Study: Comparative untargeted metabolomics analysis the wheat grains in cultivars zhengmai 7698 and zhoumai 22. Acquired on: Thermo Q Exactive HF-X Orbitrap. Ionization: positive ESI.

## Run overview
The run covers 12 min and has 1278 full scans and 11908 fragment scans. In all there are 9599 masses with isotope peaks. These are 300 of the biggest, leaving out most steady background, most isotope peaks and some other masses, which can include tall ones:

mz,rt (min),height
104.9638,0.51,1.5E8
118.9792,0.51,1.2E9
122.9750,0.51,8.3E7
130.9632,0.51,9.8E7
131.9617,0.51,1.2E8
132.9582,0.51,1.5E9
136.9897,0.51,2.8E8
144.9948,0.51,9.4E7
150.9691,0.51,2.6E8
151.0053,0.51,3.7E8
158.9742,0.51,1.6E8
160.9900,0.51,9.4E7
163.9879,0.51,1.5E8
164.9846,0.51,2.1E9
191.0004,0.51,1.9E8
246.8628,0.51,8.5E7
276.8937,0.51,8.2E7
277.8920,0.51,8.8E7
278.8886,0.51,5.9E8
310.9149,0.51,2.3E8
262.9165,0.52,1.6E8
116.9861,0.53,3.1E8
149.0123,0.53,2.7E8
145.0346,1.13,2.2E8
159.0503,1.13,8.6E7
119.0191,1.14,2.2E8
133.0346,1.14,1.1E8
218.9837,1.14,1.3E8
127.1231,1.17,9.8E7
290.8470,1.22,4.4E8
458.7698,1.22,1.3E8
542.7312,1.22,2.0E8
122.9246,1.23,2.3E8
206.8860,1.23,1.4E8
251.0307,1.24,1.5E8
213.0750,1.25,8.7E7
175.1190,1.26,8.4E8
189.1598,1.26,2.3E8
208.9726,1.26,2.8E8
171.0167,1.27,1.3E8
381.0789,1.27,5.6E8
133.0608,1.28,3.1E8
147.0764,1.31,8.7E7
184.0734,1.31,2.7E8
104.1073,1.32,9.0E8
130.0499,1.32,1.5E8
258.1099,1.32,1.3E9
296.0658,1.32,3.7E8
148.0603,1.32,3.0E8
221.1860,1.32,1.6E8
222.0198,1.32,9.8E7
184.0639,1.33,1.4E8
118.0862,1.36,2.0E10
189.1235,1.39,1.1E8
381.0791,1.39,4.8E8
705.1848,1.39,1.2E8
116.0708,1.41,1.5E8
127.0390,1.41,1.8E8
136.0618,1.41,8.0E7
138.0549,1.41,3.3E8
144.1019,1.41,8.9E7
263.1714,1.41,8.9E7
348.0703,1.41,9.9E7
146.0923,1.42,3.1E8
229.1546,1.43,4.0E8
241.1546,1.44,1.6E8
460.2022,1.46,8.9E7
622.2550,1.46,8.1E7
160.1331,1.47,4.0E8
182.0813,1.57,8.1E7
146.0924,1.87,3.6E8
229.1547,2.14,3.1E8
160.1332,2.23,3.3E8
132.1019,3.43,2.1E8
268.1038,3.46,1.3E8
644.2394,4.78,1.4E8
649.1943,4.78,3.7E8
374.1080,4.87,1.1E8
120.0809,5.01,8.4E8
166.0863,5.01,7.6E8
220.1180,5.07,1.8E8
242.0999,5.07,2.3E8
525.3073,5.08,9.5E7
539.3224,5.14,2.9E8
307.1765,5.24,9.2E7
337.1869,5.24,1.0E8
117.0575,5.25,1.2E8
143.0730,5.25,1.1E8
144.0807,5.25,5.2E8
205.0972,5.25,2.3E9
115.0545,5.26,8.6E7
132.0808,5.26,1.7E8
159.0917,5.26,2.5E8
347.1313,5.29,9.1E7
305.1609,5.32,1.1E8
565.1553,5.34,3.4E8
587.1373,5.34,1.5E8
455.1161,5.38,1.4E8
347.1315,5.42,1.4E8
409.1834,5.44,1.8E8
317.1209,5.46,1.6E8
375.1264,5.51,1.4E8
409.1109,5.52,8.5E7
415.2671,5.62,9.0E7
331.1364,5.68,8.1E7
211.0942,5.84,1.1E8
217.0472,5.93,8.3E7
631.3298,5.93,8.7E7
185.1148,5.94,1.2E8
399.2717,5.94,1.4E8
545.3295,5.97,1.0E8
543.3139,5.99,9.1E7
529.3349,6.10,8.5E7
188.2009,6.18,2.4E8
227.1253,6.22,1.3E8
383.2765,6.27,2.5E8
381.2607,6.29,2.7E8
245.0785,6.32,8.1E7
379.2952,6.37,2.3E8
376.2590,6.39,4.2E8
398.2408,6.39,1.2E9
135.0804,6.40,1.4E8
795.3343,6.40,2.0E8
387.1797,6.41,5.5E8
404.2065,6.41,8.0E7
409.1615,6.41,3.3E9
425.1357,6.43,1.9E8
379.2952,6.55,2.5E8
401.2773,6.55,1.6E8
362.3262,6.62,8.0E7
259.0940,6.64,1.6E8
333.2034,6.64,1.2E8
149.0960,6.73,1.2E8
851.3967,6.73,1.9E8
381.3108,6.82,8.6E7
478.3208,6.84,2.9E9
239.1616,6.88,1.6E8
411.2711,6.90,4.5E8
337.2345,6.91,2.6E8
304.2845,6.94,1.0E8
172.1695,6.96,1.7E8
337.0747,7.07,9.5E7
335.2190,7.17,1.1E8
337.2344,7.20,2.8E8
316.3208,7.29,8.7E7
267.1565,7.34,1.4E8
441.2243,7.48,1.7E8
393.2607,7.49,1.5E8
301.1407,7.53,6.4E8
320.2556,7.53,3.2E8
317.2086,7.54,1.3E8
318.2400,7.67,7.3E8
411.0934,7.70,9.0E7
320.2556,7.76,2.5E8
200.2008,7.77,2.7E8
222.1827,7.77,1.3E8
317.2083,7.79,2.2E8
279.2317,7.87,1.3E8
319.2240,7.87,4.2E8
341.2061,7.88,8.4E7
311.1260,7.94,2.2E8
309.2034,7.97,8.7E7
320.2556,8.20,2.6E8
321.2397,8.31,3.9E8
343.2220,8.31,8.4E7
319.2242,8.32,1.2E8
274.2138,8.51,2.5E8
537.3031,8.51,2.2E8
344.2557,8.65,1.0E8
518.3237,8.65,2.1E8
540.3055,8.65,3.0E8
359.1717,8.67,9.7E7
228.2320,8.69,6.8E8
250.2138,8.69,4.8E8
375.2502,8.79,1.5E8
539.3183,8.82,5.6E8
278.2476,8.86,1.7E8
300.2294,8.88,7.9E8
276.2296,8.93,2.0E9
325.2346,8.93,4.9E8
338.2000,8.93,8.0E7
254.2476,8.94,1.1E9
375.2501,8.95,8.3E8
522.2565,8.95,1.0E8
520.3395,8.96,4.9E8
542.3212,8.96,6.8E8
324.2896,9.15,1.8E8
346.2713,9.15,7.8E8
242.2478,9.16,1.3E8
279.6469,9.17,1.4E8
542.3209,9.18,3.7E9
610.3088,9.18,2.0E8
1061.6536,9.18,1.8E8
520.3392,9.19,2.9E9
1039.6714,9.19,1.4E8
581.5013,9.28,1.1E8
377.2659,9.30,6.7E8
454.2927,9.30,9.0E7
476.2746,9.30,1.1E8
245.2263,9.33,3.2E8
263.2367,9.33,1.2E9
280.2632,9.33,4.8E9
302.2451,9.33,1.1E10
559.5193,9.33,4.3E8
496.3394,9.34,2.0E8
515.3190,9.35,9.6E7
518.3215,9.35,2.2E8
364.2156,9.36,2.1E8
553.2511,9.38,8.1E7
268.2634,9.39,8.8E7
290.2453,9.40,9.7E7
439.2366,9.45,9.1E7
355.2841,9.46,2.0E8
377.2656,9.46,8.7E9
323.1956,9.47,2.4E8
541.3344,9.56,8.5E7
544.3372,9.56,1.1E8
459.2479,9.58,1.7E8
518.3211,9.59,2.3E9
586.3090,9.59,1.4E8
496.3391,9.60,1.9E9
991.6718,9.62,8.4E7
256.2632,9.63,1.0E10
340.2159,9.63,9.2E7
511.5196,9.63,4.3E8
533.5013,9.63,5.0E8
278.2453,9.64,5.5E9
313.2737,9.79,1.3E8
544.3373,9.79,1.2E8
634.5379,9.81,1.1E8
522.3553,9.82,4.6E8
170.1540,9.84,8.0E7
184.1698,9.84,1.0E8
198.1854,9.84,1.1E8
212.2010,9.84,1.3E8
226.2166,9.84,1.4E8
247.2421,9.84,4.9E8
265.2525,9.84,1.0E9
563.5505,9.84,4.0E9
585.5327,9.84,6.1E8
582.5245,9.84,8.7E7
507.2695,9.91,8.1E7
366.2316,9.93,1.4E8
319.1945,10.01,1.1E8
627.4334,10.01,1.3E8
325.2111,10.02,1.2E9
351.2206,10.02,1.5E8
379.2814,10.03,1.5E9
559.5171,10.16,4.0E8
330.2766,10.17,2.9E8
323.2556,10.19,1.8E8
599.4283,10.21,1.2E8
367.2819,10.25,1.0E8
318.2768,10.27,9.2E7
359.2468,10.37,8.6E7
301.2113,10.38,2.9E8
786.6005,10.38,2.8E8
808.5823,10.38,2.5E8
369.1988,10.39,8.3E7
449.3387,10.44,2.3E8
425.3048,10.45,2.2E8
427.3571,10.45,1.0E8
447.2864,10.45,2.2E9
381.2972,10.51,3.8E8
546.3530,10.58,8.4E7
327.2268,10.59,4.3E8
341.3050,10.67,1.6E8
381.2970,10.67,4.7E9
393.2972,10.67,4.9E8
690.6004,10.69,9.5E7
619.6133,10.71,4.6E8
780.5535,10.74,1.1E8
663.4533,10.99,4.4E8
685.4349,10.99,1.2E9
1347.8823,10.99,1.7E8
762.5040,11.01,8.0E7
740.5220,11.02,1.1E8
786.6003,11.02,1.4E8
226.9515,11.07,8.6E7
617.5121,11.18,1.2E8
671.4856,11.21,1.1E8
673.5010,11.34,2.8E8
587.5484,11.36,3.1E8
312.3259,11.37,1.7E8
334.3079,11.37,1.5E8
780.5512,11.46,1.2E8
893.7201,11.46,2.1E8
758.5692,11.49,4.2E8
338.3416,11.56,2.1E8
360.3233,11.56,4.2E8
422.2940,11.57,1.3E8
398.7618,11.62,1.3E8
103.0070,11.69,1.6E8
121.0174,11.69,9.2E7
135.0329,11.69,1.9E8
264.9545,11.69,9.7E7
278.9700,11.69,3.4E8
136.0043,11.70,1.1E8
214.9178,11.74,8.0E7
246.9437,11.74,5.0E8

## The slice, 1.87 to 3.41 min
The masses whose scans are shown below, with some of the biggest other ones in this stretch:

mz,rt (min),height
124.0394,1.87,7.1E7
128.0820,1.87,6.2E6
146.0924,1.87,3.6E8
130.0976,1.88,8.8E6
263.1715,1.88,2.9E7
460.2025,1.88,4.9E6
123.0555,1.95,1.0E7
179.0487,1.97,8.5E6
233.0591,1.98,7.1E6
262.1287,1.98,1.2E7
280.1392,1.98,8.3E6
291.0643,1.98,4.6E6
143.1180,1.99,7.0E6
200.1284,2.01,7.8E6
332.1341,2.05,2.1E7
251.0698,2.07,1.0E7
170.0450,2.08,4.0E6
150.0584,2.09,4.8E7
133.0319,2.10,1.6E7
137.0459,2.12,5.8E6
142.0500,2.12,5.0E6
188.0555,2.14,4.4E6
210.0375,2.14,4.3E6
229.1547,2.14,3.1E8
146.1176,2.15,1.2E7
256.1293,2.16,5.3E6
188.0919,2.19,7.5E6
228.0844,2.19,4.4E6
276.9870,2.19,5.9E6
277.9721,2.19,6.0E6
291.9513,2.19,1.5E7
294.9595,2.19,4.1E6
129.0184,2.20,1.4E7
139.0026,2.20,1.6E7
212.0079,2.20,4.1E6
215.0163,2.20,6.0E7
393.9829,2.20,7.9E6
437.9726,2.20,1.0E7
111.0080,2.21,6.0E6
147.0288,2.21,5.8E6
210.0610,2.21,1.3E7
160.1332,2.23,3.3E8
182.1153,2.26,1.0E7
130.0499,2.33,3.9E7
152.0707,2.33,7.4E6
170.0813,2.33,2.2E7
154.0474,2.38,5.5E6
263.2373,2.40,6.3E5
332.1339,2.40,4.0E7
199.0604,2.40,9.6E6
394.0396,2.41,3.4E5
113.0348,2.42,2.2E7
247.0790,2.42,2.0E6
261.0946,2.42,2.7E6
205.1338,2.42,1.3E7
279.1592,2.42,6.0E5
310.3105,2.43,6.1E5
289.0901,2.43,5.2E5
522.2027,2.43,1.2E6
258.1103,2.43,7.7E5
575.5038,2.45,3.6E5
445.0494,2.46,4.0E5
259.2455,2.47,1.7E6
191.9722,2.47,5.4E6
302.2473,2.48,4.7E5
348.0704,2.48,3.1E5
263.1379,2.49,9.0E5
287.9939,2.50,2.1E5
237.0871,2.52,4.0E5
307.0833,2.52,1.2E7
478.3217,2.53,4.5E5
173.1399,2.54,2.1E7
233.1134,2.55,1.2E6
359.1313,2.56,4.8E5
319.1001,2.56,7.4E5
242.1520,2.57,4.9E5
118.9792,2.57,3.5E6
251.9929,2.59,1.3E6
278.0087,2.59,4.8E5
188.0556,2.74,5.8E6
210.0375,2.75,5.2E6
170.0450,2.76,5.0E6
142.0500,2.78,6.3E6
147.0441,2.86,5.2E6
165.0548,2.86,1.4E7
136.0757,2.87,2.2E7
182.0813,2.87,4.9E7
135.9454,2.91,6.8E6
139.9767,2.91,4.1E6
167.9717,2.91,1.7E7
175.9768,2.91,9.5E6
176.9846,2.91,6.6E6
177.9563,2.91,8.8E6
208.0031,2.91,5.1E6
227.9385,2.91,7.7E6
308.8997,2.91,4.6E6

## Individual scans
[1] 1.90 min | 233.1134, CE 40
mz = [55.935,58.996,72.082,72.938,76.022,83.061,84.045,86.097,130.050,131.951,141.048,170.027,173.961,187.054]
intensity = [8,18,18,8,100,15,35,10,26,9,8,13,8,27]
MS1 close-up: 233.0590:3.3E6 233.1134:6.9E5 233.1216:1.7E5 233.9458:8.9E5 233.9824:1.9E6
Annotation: Best ion formula, uncertain: C9H17N2O5+. This spectrum alone may not be enough to confirm it. The spectrum may be mixed.

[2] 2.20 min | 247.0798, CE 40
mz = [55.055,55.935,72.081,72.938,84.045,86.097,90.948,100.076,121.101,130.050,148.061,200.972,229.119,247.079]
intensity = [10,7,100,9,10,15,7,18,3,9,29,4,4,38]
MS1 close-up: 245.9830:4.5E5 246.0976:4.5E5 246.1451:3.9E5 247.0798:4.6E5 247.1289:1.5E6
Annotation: Fragments with one fitting formula: 130.050 C5H8NO3+, 100.076 C5H10NO+, 84.045 C4H6NO+, 72.081 C4H10N+, 55.055 C4H7+. The spectrum may be mixed.

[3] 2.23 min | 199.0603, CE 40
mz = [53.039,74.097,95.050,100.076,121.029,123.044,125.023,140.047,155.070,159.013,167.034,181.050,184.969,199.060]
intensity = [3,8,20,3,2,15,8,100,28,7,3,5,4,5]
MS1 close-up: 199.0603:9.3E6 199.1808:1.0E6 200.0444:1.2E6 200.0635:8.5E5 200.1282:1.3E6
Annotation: Neutral formula C9H10O5 ([M+H]+); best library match Syringic acid, SMILES COc1cc(C(=O)O)cc(OC)c1O. Stereochemistry is not determined. Belongs to Benzene and substituted derivatives.
Peak formulas, by exact mass:
  199.060 precursor
  181.050 C9H9O4+ (H2O lost)
  167.034 C8H7O4+ (CH4O lost)
  155.070 C8H11O3+ (CO2 lost)
  140.047 C7H8O3+•
  125.023 C6H5O3+ (C3H6O2 lost)
  123.044 C7H7O2+ (C2H4O3 lost)
  121.029 C7H5O2+ (C2H6O3 lost)
  95.050 C6H7O+
  53.039 C4H5+

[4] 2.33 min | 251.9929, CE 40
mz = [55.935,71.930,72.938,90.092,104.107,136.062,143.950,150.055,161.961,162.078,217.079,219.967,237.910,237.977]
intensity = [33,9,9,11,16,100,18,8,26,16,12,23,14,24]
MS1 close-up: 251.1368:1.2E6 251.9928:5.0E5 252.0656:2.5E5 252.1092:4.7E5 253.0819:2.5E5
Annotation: Likely inorganic or metal-containing ion. (p = 0.80) The spectrum may be mixed.

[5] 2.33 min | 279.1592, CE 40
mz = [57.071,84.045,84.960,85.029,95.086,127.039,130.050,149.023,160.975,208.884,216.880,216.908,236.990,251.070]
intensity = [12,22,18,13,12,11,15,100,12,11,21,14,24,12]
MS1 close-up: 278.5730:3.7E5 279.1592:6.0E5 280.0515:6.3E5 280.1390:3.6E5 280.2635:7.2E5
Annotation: Best ion formula, uncertain: C16H23O4+. (p = 0.87) Class: Benzene and substituted derivatives. The spectrum may be mixed.
Candidates for C16H22O4 [M+H]+, with the chance of each:
  Dibutyl phthalate, CCCCOC(=O)c1ccccc1C(=O)OCCCC (0.26)
  Octyl hydrogen phthalate, CCCCCCCCOC(=O)c1ccccc1C(=O)O (0.05)
  Diisobutyl phthalate, CC(C)COC(=O)c1ccccc1C(=O)OCC(C)C (0.04)
  something else (0.65)
Peak formulas, by exact mass:
  149.023 C8H5O3+
  127.039 C6H7O3+
  95.086 C7H11+
  85.029 C4H5O2+
  57.071 C4H9+

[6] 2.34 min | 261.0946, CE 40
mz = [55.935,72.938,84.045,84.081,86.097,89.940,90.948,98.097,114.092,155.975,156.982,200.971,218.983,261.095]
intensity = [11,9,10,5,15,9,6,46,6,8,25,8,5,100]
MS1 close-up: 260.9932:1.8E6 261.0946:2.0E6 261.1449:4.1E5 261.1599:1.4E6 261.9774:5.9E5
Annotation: Fragments with one fitting formula: 114.092 C6H12NO+, 98.097 C6H12N+, 86.097 C5H12N+, 84.081 C5H10N+, 84.045 C4H6NO+. The spectrum may be mixed.

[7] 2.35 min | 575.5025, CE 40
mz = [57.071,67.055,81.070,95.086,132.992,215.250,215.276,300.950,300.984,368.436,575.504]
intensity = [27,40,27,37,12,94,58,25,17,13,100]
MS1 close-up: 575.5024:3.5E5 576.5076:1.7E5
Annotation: Fragments with one fitting formula: 95.086 C7H11+, 81.070 C6H9+, 67.055 C5H7+.

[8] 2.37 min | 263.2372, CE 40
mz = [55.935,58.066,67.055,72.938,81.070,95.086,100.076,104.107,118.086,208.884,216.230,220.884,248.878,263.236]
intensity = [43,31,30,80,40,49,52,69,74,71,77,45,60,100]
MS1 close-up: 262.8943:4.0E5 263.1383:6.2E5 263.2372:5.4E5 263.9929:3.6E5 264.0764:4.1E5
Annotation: Best ion formula, uncertain: C18H31O+. This spectrum alone may not be enough to confirm it. The spectrum may be mixed.

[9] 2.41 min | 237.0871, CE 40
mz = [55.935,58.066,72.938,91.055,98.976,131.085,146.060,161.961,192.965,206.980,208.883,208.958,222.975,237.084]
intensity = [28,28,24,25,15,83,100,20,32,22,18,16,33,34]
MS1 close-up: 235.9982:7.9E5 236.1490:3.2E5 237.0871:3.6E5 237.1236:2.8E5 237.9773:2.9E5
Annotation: Fragments with one fitting formula: 131.085 C10H11+, 91.055 C7H7+, 58.066 C3H8N+. The spectrum may be mixed.

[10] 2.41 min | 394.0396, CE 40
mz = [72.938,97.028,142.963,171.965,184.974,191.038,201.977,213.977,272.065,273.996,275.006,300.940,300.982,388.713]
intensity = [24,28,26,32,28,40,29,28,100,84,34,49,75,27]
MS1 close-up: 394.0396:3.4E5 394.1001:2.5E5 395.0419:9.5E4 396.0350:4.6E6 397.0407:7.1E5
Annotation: Likely inorganic or metal-containing ion. (p = 0.65)

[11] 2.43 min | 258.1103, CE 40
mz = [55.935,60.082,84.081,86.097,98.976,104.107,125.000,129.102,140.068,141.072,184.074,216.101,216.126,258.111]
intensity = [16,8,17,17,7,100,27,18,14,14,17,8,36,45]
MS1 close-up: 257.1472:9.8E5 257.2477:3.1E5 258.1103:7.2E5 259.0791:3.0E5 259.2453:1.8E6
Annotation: Ion formula C8H21NO6P+; adduct and structure open. (p = 0.94). Class: Glycerophospholipids.
Peak formulas, by exact mass:
  258.111 precursor
  184.074 C5H15NO4P+ (C3H6O2 lost)
  125.000 C2H6O4P+
  104.107 C5H14NO+
  86.097 C5H12N+
  84.081 C5H10N+
  60.082 C3H10N+

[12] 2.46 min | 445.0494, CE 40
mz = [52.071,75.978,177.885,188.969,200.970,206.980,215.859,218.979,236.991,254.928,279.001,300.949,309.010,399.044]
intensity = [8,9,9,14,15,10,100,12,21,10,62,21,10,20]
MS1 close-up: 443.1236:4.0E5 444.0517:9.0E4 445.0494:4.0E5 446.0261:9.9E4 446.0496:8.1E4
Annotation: Likely inorganic or metal-containing ion. (p = 0.65)

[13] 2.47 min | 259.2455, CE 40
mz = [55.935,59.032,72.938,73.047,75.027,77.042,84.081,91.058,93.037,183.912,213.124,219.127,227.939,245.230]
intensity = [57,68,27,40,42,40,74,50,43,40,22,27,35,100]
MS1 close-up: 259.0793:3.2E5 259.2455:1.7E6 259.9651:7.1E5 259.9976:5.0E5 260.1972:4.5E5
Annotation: Unassigned. The spectrum may be mixed.

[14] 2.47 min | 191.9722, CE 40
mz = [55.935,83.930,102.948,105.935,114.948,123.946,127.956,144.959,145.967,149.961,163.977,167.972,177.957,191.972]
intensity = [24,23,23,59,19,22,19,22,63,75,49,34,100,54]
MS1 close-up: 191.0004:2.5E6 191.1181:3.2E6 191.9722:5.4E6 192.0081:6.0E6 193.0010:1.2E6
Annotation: Likely inorganic or metal-containing ion. (p = 0.80) The spectrum may be mixed.

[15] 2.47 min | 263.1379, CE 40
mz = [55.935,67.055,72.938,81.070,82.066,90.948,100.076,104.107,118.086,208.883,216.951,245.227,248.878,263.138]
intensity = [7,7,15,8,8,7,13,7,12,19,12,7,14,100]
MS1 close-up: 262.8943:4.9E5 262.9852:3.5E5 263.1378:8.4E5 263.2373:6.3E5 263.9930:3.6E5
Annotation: Fragments with one fitting formula: 118.086 C5H12NO2+, 104.107 C5H14NO+, 100.076 C5H10NO+, 82.066 C5H8N+, 81.070 C6H9+, 67.055 C5H7+. The spectrum may be mixed.

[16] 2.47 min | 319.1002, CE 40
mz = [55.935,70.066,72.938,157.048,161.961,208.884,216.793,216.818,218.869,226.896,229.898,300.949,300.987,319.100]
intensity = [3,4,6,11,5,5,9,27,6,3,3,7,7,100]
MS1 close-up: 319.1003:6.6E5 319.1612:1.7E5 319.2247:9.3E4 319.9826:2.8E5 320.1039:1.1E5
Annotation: Losses from the precursor: C6H10O5 to 157.048. Fragments with one fitting formula: 70.066 C4H8N+.

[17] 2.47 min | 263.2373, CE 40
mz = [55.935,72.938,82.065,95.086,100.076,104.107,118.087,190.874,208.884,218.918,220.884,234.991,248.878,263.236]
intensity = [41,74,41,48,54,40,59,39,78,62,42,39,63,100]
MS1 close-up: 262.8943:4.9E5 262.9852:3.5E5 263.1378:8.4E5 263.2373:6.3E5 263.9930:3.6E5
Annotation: Fragments with one fitting formula: 95.086 C7H11+. The spectrum may be mixed.

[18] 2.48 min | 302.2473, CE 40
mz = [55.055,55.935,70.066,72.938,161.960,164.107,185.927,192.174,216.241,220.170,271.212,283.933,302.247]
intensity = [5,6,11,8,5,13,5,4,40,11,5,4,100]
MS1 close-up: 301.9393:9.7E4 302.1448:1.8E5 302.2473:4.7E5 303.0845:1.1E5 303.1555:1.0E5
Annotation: Best ion formula, uncertain: C20H32NO+. This scan alone may not settle the call.

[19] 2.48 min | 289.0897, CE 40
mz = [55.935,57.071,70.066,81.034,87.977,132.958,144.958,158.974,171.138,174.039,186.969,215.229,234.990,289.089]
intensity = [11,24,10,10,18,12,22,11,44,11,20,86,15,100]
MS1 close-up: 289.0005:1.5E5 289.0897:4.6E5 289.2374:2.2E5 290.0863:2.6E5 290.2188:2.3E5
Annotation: Fragments with one fitting formula: 81.034 C5H5O+, 70.066 C4H8N+. The spectrum may be mixed.

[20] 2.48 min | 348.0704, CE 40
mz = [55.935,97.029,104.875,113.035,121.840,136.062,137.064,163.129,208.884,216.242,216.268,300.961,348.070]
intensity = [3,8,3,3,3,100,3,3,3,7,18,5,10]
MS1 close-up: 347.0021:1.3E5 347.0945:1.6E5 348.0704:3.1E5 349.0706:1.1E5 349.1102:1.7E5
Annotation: Fragments with one fitting formula: 136.062 C5H6N5+, 97.029 C5H5O2+.

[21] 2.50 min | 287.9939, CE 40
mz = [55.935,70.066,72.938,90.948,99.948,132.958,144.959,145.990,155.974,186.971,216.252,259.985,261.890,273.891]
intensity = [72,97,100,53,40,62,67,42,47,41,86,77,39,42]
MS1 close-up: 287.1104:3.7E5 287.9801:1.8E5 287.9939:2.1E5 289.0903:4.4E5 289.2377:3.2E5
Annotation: Likely inorganic or metal-containing ion. (p = 0.65) The spectrum may be mixed.

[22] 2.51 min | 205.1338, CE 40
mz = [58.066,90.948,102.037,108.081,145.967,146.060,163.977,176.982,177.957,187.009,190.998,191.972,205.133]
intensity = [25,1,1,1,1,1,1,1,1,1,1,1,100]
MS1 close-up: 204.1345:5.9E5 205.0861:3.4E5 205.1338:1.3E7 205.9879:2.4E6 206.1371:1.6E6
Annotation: Likely formula C12H16N2O ([M+H]+, ion C12H17N2O+). (p = 0.93).
Candidates for C12H16N2O [M+H]+, with the chance of each:
  N-Methylcytisine, CN1CC2CC(C1)c1cccc(=O)n1C2 (0.49)
  something else (0.51)
Peak formulas, by exact mass:
  205.133 precursor
  58.066 C3H8N+

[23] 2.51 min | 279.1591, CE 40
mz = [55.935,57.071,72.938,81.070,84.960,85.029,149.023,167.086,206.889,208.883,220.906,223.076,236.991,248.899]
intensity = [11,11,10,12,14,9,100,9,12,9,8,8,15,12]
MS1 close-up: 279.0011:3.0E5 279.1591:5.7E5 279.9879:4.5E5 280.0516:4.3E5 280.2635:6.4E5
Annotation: Ion formula C16H23O4+; adduct and structure open. (p = 1.00). Class: Benzene and substituted derivatives.
Candidates for C16H22O4 [M+H]+, with the chance of each:
  Dibutyl phthalate, CCCCOC(=O)c1ccccc1C(=O)OCCCC (0.26)
  Diisobutyl phthalate, CC(C)COC(=O)c1ccccc1C(=O)OCC(C)C (0.05)
  Octyl hydrogen phthalate, CCCCCCCCOC(=O)c1ccccc1C(=O)O (0.05)
  2-Methyl butyl propyl phthalate, CCCOC(=O)c1ccccc1C(=O)OCC(C)CC (0.03)
  something else (0.61)
Peak formulas, by exact mass:
  167.086 C13H11+
  149.023 C8H5O3+
  85.029 C4H5O2+
  81.070 C6H9+
  57.071 C4H9+

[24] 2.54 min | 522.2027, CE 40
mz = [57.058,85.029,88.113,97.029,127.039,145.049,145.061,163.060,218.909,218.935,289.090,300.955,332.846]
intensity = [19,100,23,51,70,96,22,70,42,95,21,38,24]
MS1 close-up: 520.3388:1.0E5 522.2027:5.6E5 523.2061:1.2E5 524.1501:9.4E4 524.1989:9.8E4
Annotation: Ion formula C18H36NO16+; adduct and structure open. (p = 0.99). Class: Organooxygen compounds.
Peak formulas, by exact mass:
  163.060 C6H11O5+
  145.049 C6H9O4+
  127.039 C6H7O3+
  97.029 C5H5O2+
  85.029 C4H5O2+

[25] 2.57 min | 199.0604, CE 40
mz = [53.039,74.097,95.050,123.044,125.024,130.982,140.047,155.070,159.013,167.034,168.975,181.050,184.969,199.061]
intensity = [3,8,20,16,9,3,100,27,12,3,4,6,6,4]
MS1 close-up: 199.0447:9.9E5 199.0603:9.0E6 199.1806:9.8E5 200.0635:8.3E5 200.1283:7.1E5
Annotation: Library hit: Syringic acid; C9H10O5; [M+H]+; COc1cc(C(=O)O)cc(OC)c1O. Class: Benzenoids > Benzene and substituted derivatives.
Peak formulas, by exact mass:
  199.061 precursor
  181.050 C9H9O4+ (H2O lost)
  167.034 C8H7O4+ (CH4O lost)
  155.070 C8H11O3+ (CO2 lost)
  140.047 C7H8O3+•
  125.024 C6H5O3+ (C3H6O2 lost)
  123.044 C7H7O2+ (C2H4O3 lost)
  95.050 C6H7O+
  53.039 C4H5+

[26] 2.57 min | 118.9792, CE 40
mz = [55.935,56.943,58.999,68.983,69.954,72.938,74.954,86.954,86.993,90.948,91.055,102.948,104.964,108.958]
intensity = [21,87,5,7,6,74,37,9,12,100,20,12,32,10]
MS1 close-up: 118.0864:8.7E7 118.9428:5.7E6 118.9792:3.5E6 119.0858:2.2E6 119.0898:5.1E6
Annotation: Likely inorganic or metal-containing ion. (p = 0.80) The spectrum may be mixed.

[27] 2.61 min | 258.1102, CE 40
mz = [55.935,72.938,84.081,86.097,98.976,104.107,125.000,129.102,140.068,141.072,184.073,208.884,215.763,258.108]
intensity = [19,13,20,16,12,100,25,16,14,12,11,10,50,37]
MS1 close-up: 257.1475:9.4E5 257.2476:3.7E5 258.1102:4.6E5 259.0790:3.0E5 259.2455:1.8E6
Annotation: Ion formula C8H21NO6P+; adduct and structure open. (p = 0.97). Class: Glycerophospholipids.
Peak formulas, by exact mass:
  258.108 precursor
  184.073 C5H15NO4P+ (C3H6O2 lost)
  125.000 C2H6O4P+
  104.107 C5H14NO+
  86.097 C5H12N+
  84.081 C5H10N+

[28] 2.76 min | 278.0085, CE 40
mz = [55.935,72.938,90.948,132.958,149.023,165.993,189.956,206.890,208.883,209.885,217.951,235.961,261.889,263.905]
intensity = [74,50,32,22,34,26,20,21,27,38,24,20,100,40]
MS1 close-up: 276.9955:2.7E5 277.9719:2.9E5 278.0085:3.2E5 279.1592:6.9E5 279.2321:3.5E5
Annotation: Likely inorganic or metal-containing ion. (p = 0.80) The spectrum may be mixed.

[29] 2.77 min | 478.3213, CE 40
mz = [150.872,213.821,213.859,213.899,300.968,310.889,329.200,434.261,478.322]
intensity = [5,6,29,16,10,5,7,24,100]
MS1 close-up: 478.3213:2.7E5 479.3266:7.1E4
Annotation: Ion formula C33H40N3+; adduct and structure open. This scan alone may not settle the call.

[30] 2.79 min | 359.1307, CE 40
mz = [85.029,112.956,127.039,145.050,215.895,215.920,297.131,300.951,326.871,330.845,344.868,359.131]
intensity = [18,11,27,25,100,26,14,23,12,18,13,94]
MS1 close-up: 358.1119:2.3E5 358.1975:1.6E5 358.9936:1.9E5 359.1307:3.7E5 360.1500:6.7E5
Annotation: Fragments with one fitting formula: 127.039 C6H7O3+, 85.029 C4H5O2+.

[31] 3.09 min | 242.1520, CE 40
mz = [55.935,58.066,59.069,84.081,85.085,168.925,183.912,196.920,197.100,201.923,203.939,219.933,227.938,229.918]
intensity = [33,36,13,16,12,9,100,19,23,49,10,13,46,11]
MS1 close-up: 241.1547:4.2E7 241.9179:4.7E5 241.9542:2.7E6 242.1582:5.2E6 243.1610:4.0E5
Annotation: Fragments with one fitting formula: 84.081 C5H10N+, 58.066 C3H8N+. The spectrum may be mixed.

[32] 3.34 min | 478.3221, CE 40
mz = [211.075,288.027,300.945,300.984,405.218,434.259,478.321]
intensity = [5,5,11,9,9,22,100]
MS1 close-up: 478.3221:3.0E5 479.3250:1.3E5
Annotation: Best ion formula, uncertain: C33H40N3+. This scan alone may not settle the call.

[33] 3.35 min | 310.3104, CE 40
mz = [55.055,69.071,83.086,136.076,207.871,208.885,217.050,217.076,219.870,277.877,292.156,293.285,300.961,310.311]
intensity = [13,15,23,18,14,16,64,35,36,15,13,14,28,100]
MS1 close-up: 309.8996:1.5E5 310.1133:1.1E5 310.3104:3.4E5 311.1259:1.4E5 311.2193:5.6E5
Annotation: Best ion formula, uncertain: C20H40NO+. This scan alone may not settle the call.

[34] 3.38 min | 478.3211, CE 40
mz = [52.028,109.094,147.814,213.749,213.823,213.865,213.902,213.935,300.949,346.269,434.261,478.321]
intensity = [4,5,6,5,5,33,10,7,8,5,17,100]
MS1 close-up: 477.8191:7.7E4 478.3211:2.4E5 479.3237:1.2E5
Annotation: Ion formula C33H40N3+; adduct and structure open. This scan alone may not settle the call.

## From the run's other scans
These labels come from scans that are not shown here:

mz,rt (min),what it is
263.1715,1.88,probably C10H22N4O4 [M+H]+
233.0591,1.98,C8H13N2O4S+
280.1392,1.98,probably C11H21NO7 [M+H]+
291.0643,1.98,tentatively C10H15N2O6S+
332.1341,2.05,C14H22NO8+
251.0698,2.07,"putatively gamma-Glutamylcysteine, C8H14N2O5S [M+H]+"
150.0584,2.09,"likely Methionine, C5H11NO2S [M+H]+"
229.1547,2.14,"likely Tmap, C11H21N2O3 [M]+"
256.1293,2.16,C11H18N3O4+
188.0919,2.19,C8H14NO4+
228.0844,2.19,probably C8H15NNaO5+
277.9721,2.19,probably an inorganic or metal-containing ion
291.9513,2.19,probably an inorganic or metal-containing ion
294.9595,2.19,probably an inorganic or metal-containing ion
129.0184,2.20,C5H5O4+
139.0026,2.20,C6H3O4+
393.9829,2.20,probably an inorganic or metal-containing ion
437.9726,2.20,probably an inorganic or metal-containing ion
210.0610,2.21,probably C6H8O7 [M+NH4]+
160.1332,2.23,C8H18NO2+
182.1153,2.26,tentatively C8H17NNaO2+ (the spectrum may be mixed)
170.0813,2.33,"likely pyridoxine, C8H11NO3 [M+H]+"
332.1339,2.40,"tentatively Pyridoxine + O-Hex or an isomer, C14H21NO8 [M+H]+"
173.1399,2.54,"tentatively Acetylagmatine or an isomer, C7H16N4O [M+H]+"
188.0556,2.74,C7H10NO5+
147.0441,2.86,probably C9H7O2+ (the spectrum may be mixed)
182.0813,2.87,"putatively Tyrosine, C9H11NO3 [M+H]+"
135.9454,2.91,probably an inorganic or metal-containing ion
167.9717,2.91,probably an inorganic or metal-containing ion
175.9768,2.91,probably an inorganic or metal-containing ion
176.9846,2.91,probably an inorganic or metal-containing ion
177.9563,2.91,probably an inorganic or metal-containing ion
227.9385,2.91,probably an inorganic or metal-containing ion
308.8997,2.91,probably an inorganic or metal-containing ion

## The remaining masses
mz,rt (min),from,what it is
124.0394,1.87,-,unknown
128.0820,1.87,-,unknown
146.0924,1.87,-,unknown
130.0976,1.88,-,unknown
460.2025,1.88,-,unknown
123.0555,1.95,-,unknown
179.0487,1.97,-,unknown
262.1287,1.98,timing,probably [M+H-H2O]+ of the molecule that gives 280.1392 (C11H21NO7)
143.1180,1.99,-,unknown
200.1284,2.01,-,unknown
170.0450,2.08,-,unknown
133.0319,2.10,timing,probably [M+H-NH3]+ of the molecule that gives 150.0584 (likely Methionine)
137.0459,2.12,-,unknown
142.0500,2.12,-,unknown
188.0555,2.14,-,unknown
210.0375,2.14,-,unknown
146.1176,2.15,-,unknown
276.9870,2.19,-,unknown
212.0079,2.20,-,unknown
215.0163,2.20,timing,probably [M+Na]+ of the molecule that gives 210.0610 (C6H8O7)
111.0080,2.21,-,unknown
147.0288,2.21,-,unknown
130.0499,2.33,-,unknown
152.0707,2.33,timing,probably [M+H-H2O]+ of the molecule that gives 170.0813 (likely pyridoxine)
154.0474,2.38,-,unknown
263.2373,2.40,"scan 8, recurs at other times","tentatively C18H31O+ (the spectrum may be mixed) (perhaps background, or a peak's tail)"
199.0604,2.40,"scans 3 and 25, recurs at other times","putatively Syringic acid, C9H10O5 [M+H]+ (perhaps background, or a peak's tail)"
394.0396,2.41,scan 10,probably an inorganic or metal-containing ion
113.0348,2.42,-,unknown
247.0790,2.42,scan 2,unknown
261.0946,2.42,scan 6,unknown
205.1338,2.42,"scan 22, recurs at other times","probably C12H16N2O [M+H]+ (perhaps background, or a peak's tail)"
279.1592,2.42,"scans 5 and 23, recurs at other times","tentatively C16H23O4+ (the spectrum may be mixed) (perhaps background, or a peak's tail)"
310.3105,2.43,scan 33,tentatively C20H40NO+
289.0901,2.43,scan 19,unknown
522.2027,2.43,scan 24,C18H36NO16+
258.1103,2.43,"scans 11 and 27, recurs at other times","C8H21NO6P+ (perhaps background, or a peak's tail)"
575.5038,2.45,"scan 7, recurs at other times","unknown (perhaps background, or a peak's tail)"
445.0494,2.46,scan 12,probably an inorganic or metal-containing ion
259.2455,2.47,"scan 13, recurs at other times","unknown (perhaps background, or a peak's tail)"
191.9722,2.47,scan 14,probably an inorganic or metal-containing ion
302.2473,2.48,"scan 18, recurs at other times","tentatively C20H32NO+ (perhaps background, or a peak's tail)"
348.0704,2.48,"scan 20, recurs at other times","unknown (perhaps background, or a peak's tail)"
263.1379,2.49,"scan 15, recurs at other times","unknown (perhaps background, or a peak's tail)"
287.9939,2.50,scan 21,probably an inorganic or metal-containing ion
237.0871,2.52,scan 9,unknown
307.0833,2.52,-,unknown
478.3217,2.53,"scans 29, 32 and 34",probably C33H40N3+
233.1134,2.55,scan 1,tentatively C9H17N2O5+ (the spectrum may be mixed)
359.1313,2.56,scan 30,unknown
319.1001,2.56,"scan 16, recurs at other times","unknown (perhaps background, or a peak's tail)"
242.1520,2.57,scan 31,unknown
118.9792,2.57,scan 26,probably an inorganic or metal-containing ion
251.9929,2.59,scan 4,probably an inorganic or metal-containing ion
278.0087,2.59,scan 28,probably an inorganic or metal-containing ion
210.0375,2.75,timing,probably [M+Na]+ of the molecule that gives 188.0556 (C7H9NO5)
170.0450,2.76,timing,probably [M+H-H2O]+ of the molecule that gives 188.0556 (C7H9NO5)
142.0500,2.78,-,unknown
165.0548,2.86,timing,probably [M+H-NH3]+ of the molecule that gives 182.0813 (putatively Tyrosine)
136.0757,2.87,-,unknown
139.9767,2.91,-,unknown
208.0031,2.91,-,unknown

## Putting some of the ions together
- At 1.98 min, 2 masses probably come from one molecule, C11H21NO7: 280.1392 [M+H]+ and 262.1287 [M+H-H2O]+.
- At 2.09 min, 2 masses probably come from one molecule, likely Methionine (C5H11NO2S): 150.0584 [M+H]+ and 133.0319 [M+H-NH3]+.
- At 2.21 min, 2 masses probably come from one molecule, C6H8O7: 210.0610 [M+NH4]+ and 215.0163 [M+Na]+.
- At 2.33 min, 2 masses probably come from one molecule, likely pyridoxine (C8H11NO3): 170.0813 [M+H]+ and 152.0707 [M+H-H2O]+.
- At 2.74 min, 3 masses probably come from one molecule, C7H9NO5: 188.0556 [M+H]+, 210.0375 [M+Na]+ and 170.0450 [M+H-H2O]+.
- At 2.87 min, 2 masses probably come from one molecule, putatively Tyrosine (C9H11NO3): 182.0813 [M+H]+ and 165.0548 [M+H-NH3]+.